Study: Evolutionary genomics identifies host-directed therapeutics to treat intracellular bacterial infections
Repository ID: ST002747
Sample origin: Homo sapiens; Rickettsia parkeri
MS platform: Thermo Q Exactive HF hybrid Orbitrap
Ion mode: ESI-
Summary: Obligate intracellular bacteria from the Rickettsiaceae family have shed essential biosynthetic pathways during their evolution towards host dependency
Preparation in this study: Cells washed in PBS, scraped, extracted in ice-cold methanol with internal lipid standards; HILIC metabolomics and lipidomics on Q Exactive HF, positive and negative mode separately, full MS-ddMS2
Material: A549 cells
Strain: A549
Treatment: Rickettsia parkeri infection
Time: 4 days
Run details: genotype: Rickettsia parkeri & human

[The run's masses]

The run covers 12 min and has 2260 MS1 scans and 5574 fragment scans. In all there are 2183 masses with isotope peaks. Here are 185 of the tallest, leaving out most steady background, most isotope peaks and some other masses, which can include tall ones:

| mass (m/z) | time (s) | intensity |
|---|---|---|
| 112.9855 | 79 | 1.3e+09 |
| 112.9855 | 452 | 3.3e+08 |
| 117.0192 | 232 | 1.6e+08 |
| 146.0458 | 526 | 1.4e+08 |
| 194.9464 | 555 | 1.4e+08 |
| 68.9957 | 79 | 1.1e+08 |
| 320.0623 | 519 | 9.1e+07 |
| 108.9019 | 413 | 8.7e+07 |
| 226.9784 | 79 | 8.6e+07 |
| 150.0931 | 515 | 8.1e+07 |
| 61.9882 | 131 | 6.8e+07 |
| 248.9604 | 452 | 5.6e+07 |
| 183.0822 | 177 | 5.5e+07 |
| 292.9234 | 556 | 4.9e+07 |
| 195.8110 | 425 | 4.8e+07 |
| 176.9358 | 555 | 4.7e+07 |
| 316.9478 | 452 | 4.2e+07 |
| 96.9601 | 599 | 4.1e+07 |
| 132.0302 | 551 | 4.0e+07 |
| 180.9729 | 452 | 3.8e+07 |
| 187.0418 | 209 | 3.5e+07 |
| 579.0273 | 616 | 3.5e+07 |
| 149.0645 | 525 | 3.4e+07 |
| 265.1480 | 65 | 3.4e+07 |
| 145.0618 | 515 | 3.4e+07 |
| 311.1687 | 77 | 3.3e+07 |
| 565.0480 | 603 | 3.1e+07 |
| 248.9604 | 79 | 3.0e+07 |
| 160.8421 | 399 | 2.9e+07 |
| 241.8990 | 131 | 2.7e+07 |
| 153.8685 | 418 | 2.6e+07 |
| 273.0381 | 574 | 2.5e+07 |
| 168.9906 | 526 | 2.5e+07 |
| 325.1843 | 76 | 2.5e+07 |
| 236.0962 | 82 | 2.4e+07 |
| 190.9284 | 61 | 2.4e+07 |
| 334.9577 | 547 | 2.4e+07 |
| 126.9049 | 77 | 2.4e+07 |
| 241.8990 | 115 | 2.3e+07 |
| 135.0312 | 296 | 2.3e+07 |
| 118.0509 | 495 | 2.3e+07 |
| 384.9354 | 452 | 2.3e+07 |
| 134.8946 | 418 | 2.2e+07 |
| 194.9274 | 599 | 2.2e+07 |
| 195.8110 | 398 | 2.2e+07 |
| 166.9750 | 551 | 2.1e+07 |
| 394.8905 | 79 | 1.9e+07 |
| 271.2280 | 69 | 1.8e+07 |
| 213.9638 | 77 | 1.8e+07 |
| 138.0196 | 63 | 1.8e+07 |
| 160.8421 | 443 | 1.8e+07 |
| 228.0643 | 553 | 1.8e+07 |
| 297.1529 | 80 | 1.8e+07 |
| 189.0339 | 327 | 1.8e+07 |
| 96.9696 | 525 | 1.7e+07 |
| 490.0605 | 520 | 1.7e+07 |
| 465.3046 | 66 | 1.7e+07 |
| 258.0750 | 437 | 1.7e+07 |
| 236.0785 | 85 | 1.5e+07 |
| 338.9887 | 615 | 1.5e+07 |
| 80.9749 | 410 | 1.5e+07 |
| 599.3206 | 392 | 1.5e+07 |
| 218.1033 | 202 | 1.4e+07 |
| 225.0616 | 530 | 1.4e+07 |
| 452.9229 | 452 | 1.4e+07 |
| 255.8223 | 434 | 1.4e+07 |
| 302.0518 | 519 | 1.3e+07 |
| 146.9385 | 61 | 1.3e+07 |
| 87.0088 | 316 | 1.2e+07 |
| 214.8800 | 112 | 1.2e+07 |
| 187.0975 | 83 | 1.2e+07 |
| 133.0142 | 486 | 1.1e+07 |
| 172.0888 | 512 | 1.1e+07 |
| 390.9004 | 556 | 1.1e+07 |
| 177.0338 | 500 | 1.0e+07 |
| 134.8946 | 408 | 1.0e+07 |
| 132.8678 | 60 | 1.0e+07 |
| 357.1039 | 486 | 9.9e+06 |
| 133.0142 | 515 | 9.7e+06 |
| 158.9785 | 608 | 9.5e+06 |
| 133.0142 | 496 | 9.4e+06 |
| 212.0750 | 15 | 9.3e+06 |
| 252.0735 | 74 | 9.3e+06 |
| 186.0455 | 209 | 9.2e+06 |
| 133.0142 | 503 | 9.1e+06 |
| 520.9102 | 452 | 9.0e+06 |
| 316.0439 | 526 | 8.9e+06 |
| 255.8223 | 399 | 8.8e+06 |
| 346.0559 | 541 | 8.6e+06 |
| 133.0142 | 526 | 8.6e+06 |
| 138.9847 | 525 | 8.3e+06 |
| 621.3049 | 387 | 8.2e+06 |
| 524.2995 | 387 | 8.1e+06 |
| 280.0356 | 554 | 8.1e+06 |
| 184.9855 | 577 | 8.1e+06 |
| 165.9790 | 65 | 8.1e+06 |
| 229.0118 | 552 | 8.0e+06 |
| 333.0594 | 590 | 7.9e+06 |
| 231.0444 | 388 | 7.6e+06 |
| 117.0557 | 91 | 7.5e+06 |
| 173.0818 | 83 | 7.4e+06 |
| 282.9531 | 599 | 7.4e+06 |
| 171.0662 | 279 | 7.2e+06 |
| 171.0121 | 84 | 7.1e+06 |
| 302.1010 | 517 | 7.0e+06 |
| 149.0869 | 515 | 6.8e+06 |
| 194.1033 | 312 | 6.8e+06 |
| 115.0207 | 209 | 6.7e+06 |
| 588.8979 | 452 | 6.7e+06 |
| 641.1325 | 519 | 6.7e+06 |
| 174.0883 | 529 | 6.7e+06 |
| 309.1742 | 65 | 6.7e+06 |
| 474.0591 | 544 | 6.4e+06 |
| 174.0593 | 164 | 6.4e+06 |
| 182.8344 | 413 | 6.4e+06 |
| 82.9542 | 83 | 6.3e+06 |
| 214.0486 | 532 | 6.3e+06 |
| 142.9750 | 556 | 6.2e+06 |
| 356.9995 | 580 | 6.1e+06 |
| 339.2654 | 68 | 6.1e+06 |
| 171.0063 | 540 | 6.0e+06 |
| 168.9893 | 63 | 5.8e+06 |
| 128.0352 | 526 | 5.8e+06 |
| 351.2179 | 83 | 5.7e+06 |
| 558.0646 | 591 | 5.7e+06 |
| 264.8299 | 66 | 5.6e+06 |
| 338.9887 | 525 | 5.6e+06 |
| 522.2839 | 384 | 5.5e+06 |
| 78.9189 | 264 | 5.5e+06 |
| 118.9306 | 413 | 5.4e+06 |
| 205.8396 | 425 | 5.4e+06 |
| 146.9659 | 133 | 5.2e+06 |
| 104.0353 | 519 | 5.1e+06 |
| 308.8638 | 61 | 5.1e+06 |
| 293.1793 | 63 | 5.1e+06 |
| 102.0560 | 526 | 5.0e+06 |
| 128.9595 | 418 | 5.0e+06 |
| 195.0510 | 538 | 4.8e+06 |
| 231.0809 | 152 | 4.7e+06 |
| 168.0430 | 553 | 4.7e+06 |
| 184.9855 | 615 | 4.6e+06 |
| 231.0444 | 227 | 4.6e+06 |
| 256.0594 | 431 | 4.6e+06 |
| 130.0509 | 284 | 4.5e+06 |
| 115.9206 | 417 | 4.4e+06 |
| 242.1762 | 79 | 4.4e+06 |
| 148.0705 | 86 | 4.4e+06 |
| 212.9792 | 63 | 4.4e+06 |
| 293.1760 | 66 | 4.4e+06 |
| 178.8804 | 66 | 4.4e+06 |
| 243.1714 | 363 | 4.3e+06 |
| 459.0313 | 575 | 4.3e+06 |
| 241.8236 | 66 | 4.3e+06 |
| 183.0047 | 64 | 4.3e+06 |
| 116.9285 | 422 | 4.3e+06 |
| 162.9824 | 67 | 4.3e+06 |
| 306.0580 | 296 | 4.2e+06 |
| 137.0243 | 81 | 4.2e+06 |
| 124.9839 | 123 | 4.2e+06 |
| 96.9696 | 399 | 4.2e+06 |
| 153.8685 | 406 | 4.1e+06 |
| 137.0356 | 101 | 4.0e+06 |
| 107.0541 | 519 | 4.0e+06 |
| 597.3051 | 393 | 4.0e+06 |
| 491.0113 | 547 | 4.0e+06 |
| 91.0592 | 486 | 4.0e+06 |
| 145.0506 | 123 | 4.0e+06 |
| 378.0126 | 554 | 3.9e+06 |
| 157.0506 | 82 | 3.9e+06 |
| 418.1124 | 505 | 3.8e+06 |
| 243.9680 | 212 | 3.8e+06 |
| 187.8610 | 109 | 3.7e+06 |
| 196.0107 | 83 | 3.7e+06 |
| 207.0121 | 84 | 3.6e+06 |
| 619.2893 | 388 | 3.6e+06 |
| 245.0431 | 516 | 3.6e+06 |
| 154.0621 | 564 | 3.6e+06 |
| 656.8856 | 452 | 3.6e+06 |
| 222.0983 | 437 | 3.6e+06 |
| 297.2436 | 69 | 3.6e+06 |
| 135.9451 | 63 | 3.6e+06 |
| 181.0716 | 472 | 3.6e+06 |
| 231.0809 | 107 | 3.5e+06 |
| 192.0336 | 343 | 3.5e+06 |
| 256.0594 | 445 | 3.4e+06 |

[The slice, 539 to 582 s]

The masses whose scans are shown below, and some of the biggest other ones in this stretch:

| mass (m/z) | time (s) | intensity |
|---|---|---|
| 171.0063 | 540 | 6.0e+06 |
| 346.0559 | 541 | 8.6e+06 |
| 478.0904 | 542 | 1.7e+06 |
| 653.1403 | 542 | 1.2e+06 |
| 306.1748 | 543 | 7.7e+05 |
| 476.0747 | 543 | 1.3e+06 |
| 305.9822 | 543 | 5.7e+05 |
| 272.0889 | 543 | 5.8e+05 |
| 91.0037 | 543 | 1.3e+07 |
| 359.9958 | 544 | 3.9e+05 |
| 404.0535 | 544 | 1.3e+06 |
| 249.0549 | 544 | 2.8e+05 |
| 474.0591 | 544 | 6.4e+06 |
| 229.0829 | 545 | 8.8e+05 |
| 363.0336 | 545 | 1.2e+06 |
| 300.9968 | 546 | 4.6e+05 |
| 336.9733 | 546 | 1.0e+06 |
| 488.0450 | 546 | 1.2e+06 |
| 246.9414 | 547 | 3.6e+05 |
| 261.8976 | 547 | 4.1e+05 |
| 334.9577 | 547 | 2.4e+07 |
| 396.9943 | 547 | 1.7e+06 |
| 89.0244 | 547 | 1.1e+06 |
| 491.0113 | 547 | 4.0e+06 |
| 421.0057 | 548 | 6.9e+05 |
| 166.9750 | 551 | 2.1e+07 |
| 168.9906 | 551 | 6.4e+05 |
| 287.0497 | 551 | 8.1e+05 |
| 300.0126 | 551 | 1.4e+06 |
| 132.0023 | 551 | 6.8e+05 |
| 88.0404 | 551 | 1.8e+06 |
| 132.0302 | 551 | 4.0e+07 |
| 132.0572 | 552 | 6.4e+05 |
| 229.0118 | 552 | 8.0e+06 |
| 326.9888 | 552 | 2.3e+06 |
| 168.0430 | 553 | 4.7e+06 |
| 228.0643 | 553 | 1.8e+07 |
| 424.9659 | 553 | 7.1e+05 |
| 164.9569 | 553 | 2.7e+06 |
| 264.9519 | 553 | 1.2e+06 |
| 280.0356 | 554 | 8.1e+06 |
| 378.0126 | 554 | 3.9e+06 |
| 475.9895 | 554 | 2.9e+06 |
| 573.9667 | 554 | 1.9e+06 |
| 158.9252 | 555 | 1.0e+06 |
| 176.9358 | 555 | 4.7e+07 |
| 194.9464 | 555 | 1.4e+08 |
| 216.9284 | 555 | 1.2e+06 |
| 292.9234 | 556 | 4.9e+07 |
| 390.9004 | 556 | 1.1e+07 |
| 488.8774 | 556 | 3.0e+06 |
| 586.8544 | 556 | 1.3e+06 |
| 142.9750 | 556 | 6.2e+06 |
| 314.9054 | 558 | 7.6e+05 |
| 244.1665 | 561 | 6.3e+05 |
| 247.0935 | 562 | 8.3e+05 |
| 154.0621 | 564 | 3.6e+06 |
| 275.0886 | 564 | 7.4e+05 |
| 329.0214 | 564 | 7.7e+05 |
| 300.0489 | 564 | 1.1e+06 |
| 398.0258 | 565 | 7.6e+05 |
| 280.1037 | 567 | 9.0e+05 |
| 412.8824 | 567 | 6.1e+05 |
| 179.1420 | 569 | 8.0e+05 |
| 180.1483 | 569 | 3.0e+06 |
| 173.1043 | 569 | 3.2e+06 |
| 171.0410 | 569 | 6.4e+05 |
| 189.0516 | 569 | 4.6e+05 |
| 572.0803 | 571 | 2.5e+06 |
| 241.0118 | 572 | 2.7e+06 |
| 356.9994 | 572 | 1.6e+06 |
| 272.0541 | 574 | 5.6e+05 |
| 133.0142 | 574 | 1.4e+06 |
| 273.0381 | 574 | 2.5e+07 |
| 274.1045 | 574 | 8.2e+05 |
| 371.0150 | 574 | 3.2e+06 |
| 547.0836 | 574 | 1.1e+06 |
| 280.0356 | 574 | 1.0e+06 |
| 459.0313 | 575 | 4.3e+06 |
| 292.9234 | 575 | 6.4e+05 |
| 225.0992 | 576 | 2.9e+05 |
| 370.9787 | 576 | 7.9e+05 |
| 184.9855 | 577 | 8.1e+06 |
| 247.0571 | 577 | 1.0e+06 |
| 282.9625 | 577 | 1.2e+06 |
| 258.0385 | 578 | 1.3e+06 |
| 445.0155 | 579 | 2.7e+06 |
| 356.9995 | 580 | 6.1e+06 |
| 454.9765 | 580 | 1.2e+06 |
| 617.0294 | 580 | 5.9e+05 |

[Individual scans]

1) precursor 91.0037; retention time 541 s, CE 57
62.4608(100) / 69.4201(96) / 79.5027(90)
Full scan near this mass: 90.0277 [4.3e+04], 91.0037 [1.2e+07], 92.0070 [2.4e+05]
Best ion formula, uncertain: C2H3O4-. This scan alone may not settle the call. Some main peaks are unassigned, so the spectrum may be mixed.

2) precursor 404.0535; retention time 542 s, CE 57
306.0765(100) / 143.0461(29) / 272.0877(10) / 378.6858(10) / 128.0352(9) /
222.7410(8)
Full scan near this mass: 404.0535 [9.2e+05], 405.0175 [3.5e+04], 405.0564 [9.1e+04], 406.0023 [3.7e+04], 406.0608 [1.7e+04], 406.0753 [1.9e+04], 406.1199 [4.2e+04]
Mass differences fit H3PO4 to 306.0765. Ranked ion formulas (unconfirmed): C10H19N3O10PS- 0.11.

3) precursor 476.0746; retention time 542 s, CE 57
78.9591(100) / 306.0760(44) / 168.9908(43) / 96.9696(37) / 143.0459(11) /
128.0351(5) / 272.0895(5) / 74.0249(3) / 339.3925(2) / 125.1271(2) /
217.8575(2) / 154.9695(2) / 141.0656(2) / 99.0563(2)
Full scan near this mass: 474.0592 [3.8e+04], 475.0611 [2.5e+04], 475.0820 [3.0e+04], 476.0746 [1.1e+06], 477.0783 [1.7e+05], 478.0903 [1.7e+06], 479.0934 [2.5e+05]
Ranked ion formulas (unconfirmed): C13H23N3O12PS- 0.18.

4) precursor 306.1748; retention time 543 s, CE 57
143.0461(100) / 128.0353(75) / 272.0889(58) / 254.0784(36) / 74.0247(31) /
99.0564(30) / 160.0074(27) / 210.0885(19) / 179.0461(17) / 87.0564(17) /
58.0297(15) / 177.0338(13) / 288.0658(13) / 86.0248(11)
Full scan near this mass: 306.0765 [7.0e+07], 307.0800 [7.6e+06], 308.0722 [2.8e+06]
Unassigned. The spectrum may be mixed.

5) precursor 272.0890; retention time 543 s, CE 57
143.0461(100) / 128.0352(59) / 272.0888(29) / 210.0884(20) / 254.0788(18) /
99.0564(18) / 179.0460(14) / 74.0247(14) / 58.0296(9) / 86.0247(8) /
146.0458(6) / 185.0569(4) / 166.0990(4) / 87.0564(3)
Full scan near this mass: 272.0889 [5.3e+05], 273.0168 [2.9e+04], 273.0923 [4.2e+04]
Ion formula C10H14N3O6-; adduct and structure open.

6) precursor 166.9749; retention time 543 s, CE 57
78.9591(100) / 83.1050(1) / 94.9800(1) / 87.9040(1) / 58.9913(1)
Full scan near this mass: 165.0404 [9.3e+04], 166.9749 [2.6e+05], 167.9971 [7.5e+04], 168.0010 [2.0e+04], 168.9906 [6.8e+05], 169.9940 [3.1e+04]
Likely formula C3H5O6P ([M-H]-, ion C3H4O6P-). Likely class: Organic phosphoric acids and derivatives.
Ranked candidates for C3H5O6P [M-H]-:
  Phosphoenolpyruvate, C=C(OP(=O)(O)O)C(=O)O, p=0.30
  phosphono 2-oxopropanoate, CC(=O)C(=O)OP(=O)(O)O, p=0.04
  other, p=0.66

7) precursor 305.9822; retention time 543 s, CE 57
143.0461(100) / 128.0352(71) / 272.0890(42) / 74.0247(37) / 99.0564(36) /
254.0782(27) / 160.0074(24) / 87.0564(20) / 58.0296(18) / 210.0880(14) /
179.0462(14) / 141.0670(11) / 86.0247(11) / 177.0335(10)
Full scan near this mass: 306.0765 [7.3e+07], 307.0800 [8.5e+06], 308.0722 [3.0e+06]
Unknown. The spectrum may be mixed.

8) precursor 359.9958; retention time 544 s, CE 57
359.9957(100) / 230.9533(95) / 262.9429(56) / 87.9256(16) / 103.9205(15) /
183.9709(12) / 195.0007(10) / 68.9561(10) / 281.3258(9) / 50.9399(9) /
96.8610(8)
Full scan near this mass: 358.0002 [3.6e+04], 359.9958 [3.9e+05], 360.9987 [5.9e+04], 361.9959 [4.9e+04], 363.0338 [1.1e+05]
Reads as inorganic or metal-containing ion.

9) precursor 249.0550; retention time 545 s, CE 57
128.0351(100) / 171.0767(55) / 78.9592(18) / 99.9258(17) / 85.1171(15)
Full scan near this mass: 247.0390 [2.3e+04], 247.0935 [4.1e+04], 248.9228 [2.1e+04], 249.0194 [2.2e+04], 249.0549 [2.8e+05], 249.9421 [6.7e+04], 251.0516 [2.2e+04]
[M-H]- of C8H14N2O5S, probably gamma-Glutamylcysteine, NC(CCC(=O)NC(CS)C(=O)O)C(=O)O.
Ranked candidates for C8H14N2O5S [M-H]-:
  gamma-Glutamylcysteine, NC(CCC(=O)NC(CS)C(=O)O)C(=O)O, p=0.87
  other, p=0.13

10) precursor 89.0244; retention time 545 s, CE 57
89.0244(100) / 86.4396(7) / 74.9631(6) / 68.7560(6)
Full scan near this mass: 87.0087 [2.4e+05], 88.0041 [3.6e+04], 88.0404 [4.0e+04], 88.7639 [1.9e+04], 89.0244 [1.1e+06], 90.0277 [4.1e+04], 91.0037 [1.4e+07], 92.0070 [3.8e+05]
Ion formula C3H5O3-; adduct and structure open. This scan alone may not settle the call.

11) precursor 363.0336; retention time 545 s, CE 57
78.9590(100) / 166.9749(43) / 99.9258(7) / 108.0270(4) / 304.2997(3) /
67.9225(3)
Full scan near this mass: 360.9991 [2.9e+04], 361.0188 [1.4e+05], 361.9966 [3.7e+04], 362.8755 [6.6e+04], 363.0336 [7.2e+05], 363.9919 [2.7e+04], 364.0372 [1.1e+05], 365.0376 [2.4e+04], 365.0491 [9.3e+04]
Ion formula C9H16O13P-; adduct and structure open. This scan alone may not settle the call.
Ranked candidates for C8H15O11P [M+HCOO]-:
  3-deoxy-8-O-phosphono-manno-oct-2-ulosonic acid, O=C(O)C(=O)CC(O)C(O)C(O)C(O)COP(=O)(O)O, p=0.21
  other, p=0.79

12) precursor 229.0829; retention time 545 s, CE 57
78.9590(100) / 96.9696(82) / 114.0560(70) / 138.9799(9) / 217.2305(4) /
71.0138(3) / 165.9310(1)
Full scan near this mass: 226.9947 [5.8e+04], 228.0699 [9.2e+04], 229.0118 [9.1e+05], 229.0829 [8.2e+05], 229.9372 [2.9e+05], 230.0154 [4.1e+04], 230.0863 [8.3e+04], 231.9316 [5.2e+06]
Best ion formula, uncertain: C9H13N2O5-. Some main peaks are unassigned, so the spectrum may be mixed. The spectrum may be mixed.

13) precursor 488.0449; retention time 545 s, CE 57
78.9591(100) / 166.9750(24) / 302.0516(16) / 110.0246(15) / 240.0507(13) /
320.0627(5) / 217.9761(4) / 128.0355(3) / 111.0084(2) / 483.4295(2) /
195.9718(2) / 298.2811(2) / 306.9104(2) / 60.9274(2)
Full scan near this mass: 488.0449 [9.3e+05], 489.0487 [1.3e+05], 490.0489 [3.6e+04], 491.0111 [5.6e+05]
Best ion formula, uncertain: C14H19NO16P-.

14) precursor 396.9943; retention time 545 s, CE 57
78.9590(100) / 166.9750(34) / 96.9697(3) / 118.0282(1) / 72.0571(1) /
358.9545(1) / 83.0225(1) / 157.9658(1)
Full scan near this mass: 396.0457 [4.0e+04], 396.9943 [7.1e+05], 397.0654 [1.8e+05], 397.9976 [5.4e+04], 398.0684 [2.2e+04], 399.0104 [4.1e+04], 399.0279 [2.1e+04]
Reads as inorganic or metal-containing ion.

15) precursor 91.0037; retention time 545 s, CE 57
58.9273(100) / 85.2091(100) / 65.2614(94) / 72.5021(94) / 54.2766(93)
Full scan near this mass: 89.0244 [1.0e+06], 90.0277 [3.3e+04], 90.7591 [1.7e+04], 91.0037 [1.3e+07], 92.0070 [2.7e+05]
Best ion formula, uncertain: C2H3O4-. This scan alone may not settle the call. Some main peaks are unassigned, so the spectrum may be mixed.

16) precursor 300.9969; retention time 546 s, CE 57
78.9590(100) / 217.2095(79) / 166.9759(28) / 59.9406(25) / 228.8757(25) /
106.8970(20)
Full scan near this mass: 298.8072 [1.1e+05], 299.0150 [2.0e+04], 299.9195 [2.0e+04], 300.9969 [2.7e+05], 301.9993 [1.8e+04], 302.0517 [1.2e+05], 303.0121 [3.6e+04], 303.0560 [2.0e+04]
Best ion formula, uncertain: C7H10O11P-. Some main peaks are unassigned, so the spectrum may be mixed.

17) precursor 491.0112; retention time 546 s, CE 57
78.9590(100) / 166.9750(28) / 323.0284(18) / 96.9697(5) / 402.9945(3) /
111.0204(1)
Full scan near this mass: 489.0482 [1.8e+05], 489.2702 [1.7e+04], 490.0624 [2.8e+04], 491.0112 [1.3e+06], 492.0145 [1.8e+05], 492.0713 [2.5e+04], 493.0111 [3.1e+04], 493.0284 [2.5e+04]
Ranked ion formulas (unconfirmed): C12H17N2O15P2- 0.82. Top candidate: [M-H]- of C12H18N2O15P2.

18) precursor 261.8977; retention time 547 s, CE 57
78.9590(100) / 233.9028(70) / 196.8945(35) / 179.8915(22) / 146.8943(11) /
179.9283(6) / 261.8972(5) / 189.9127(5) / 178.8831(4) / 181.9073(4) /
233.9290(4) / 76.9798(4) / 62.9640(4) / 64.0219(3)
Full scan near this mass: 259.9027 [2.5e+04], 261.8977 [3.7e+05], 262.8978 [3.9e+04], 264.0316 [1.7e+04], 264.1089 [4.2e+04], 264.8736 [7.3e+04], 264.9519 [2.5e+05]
Reads as inorganic or metal-containing ion.

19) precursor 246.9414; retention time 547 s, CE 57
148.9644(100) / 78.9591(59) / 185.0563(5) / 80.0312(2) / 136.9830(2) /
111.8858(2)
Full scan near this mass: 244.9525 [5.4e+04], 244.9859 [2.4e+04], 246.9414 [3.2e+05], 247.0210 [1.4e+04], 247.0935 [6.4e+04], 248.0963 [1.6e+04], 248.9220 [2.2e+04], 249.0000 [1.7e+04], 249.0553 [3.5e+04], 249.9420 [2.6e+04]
Likely formula C3H6O9P2 ([M-H]-, ion C3H5O9P2-).
Ranked candidates for C3H6O9P2 [M-H]-:
  2-[hydroxy(phosphonooxy)phosphoryl]oxyprop-2-enoic acid, C=C(OP(=O)(O)OP(=O)(O)O)C(=O)O, p=0.22
  cDPG, O=C(O)C1COP(=O)(O)OP(=O)(O)O1, p=0.04
  other, p=0.74

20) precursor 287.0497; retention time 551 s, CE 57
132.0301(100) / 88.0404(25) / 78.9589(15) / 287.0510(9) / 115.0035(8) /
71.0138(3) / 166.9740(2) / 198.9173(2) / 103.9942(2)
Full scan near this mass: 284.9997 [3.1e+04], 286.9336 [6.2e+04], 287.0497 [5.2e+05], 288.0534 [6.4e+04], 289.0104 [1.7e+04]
Not annotated.

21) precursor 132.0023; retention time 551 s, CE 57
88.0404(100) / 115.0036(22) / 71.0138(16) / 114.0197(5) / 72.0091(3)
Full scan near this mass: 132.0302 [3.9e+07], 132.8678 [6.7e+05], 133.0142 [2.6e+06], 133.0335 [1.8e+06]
No confident match or formula. The spectrum may be mixed.

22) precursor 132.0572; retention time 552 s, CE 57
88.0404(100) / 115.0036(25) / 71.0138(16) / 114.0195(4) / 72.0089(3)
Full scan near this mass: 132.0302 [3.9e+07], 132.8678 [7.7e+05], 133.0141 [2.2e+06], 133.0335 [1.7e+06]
Best ion formula, uncertain: C7H6N3-. Some main peaks are unassigned, so the spectrum may be mixed. The spectrum may be mixed.

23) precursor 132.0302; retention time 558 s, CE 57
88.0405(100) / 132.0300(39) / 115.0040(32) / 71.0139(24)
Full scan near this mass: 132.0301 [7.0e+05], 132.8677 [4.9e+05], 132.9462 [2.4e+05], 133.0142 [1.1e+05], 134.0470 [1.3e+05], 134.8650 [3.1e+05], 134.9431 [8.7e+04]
Aspartic acid, NC(CC(=O)O)C(=O)O; C4H7NO4, [M-H]-. No standard was run.
Ranked candidates for C4H7NO4 [M-H]-:
  Aspartic acid, NC(CC(=O)O)C(=O)O, p=0.97
  other, p=0.03

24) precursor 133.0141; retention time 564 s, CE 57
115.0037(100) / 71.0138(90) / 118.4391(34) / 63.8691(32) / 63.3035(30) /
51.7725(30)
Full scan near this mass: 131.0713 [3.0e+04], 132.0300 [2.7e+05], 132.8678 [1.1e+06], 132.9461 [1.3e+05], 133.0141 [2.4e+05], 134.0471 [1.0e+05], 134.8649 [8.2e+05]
Mass differences fit H2O to 115.0037. Ion formula C4H5O5-; adduct and structure open. The spectrum may be mixed.

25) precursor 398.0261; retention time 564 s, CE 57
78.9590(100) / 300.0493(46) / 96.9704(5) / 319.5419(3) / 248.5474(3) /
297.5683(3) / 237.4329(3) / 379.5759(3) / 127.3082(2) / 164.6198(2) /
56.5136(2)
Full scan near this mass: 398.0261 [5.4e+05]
Mass differences fit H3PO4 to 300.0493. Likely formula C8H19NO13P2 ([M-H]-, ion C8H18NO13P2-).

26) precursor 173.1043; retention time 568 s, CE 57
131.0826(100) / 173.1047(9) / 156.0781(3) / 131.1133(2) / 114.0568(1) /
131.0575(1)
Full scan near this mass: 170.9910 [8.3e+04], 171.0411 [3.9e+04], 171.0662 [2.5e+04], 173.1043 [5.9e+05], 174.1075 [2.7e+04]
Arginine, NC(N)=NCCCC(N)C(=O)O; C6H14N4O2, [M-H]-. No standard was run.
Ranked candidates for C6H14N4O2 [M-H]-:
  Arginine, NC(N)=NCCCC(N)C(=O)O, p=0.92
  other, p=0.08

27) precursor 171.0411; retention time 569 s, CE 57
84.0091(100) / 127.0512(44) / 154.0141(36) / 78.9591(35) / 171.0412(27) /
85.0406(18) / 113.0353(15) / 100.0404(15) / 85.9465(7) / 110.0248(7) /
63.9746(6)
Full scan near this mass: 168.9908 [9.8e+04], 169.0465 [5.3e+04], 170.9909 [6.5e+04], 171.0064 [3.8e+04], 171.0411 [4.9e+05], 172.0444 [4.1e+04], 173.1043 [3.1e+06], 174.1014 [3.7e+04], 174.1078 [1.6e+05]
Ion formula C6H7N2O4-; adduct and structure open.

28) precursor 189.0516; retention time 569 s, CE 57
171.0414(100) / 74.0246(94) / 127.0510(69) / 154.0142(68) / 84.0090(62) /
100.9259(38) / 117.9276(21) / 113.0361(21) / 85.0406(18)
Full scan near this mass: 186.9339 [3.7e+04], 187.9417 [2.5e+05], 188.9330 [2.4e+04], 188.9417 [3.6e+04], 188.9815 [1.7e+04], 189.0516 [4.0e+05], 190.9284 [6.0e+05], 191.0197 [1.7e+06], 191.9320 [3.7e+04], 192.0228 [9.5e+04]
Ion formula C6H9N2O5-; adduct and structure open. Likely class: Carboxylic acids and derivatives.

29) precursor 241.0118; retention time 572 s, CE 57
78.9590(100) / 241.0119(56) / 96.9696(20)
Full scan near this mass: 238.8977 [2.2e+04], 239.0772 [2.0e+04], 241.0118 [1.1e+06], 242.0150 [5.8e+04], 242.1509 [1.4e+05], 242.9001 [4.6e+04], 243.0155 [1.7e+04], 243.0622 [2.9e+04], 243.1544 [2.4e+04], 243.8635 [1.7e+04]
Ion formula C6H10O8P-; adduct and structure open. Possibly formed in the source.

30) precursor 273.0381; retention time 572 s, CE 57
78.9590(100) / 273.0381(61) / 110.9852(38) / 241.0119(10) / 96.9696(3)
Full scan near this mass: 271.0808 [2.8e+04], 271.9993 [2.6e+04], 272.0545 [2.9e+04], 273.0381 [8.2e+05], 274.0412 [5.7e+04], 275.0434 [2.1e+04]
Likely formula C7H15O9P ([M-H]-, ion C7H14O9P-).
Ranked candidates for C7H15O9P [M-H]-:
  COP(=O)(O)OC1C(O)C(O)C(O)C(O)C1O, p=0.48
  COP(=O)(O)OC1OC(CO)C(O)C(O)C1O, p=0.09
  COC1C(O)C(O)C(O)C(O)C1OP(=O)(O)O, p=0.04
  other, p=0.39

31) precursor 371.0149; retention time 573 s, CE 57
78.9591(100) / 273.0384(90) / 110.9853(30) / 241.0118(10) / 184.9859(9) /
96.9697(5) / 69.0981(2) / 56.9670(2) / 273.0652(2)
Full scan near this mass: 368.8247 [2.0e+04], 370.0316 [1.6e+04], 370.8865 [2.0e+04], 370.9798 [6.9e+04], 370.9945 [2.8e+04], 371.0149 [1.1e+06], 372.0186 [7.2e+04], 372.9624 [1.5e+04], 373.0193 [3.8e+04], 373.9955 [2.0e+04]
Likely formula C7H18O13P2 ([M-H]-, ion C7H17O13P2-).

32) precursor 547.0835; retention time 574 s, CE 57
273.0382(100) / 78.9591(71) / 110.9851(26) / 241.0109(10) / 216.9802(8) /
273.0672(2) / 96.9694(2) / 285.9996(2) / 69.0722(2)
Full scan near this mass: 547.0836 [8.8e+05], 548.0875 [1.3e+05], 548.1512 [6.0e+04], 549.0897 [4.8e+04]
Comes out with scan 30, and the two masses fit one molecule, C7H15O9P, as [M-H]- there and [2M-H]- here. That would make the ion C14H29O18P2-.

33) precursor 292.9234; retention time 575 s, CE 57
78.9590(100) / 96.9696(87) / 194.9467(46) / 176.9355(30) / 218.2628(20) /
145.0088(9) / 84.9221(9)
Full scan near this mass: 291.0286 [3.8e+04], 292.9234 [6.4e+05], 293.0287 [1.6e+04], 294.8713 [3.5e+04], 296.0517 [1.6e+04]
Reads as inorganic or metal-containing ion.

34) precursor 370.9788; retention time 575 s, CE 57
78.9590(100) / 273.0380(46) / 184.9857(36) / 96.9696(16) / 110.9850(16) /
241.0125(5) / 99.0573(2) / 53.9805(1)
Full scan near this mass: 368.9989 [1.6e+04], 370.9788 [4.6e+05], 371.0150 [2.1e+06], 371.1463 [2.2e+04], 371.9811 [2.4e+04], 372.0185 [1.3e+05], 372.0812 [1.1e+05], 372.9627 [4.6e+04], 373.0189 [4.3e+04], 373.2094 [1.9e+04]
Ion formula C6H13O14P2-; adduct and structure open.

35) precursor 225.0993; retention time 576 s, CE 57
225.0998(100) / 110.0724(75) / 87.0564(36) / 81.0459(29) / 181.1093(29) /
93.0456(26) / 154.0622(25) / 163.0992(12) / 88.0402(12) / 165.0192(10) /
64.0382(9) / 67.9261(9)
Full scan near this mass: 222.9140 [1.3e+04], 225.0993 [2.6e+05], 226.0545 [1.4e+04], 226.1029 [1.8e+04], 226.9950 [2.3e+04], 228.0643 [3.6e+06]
Likely formula C9H14N4O3 ([M-H]-, ion C9H13N4O3-). Likely class: Carboxylic acids and derivatives.
Ranked candidates for C9H14N4O3 [M-H]-:
  Alanylhistidine, CC(N)C(=O)NC(Cc1cnc[nH]1)C(=O)O, p=0.42
  Carnosine, NCCC(=O)NC(Cc1cnc[nH]1)C(=O)O, p=0.34
  other, p=0.24

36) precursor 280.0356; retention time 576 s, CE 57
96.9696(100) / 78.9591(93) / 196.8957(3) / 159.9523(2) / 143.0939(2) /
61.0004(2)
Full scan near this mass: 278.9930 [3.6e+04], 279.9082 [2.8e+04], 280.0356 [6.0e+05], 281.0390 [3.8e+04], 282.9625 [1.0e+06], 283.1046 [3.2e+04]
Ranked ion formulas (unconfirmed): C5H16NO8P2- 0.83.

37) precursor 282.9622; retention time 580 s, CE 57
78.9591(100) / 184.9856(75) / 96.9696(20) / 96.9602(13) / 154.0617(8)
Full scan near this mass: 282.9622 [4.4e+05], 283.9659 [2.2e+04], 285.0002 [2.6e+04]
Reads as inorganic or metal-containing ion. This scan alone may not settle the call.

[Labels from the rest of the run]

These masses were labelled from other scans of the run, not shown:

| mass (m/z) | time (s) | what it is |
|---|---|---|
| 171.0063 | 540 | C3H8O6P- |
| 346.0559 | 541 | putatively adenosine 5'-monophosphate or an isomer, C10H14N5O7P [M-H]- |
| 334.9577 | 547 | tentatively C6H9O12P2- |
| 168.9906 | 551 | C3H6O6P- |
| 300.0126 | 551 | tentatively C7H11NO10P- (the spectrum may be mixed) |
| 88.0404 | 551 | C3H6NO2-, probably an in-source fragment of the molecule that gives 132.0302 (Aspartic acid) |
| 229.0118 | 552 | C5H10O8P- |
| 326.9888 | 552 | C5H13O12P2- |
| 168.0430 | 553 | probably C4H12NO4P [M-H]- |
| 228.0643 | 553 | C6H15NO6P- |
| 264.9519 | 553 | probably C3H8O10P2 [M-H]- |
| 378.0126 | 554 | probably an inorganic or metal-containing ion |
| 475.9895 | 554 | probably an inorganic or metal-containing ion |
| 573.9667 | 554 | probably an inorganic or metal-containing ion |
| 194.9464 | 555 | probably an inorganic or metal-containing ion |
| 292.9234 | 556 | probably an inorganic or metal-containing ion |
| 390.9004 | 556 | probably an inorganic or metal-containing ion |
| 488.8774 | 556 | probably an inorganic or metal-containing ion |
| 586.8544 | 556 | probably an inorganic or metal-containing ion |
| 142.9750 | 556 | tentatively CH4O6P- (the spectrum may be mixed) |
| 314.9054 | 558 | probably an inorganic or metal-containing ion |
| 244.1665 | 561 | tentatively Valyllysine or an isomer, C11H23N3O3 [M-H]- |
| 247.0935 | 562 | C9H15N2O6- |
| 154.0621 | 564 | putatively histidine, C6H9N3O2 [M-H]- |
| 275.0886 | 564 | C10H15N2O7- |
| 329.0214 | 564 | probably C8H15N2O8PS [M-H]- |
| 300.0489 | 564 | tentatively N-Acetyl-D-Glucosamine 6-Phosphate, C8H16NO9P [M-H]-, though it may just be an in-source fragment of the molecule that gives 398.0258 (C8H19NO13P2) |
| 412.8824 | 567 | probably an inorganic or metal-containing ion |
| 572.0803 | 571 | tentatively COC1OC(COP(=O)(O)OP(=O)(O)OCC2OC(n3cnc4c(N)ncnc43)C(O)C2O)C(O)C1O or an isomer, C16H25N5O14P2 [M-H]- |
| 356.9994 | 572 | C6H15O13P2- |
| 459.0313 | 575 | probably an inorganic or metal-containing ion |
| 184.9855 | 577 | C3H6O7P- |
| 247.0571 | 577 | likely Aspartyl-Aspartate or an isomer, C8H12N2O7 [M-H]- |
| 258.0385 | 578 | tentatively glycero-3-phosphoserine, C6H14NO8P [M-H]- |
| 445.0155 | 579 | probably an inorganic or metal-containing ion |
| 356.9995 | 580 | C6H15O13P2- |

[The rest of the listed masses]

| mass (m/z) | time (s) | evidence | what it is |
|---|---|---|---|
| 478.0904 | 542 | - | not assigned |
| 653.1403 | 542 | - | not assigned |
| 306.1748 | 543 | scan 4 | not assigned |
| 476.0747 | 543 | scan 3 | not assigned |
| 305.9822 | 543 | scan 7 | not assigned |
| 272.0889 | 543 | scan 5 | C10H14N3O6- |
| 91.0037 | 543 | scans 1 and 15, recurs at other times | tentatively C2H3O4- (the spectrum may be mixed) (perhaps background, or a peak's tail) |
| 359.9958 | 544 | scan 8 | probably an inorganic or metal-containing ion |
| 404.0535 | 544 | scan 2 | not assigned |
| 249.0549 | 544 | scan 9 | likely gamma-Glutamylcysteine, C8H14N2O5S [M-H]- |
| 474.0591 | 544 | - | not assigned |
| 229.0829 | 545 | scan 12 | tentatively C9H13N2O5- (the spectrum may be mixed) |
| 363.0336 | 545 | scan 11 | probably C9H16O13P- |
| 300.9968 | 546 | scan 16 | tentatively C7H10O11P- (the spectrum may be mixed) |
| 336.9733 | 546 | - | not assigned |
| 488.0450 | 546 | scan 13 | tentatively C14H19NO16P- |
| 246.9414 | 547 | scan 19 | probably C3H6O9P2 [M-H]- |
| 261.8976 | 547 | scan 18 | probably an inorganic or metal-containing ion |
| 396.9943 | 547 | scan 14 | probably an inorganic or metal-containing ion |
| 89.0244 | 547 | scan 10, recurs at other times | probably C3H5O3- (perhaps background, or a peak's tail) |
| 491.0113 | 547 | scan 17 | not assigned |
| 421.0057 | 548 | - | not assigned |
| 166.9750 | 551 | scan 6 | probably C3H5O6P [M-H]- |
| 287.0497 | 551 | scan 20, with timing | probably [2M+Na-2H]- of the molecule that gives 132.0302 (Aspartic acid) |
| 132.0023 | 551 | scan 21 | not assigned |
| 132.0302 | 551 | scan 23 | Aspartic acid, C4H7NO4 [M-H]- |
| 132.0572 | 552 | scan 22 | tentatively C7H6N3- (the spectrum may be mixed) |
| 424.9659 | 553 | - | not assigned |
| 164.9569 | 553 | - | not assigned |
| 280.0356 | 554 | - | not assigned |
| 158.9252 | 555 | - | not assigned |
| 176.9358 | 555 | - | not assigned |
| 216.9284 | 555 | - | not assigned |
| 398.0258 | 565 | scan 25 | probably C8H19NO13P2 [M-H]- |
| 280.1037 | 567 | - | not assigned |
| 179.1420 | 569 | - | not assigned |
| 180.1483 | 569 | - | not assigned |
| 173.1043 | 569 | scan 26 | Arginine, C6H14N4O2 [M-H]- |
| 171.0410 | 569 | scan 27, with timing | C6H7N2O4-, probably an in-source fragment of the molecule that gives 189.0516 (C6H9N2O5-) |
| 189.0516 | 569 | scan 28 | C6H9N2O5- |
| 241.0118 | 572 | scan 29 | C6H10O8P- |
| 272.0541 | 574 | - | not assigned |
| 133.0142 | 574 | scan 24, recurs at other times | C4H5O5- (the spectrum may be mixed) (perhaps background, or a peak's tail) |
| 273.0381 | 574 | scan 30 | probably C7H15O9P [M-H]- |
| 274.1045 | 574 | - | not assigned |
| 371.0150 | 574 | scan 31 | probably C7H18O13P2 [M-H]- |
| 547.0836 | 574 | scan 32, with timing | probably [2M-H]- of the molecule that gives 273.0381 (C7H15O9P) |
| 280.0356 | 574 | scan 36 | not assigned |
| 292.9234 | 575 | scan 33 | probably an inorganic or metal-containing ion |
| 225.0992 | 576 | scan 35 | probably C9H14N4O3 [M-H]- |
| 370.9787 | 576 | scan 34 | C6H13O14P2- |
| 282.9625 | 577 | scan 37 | probably an inorganic or metal-containing ion |
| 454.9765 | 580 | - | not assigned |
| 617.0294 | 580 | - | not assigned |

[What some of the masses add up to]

- At 551 s, 3 masses probably come from one molecule, Aspartic acid (C4H7NO4): 132.0302 [M-H]-, 287.0497 [2M+Na-2H]- and 88.0404 fragment.
- At 574 s, 2 masses probably come from one molecule, C7H15O9P: 273.0381 [M-H]- and 547.0836 [2M-H]-.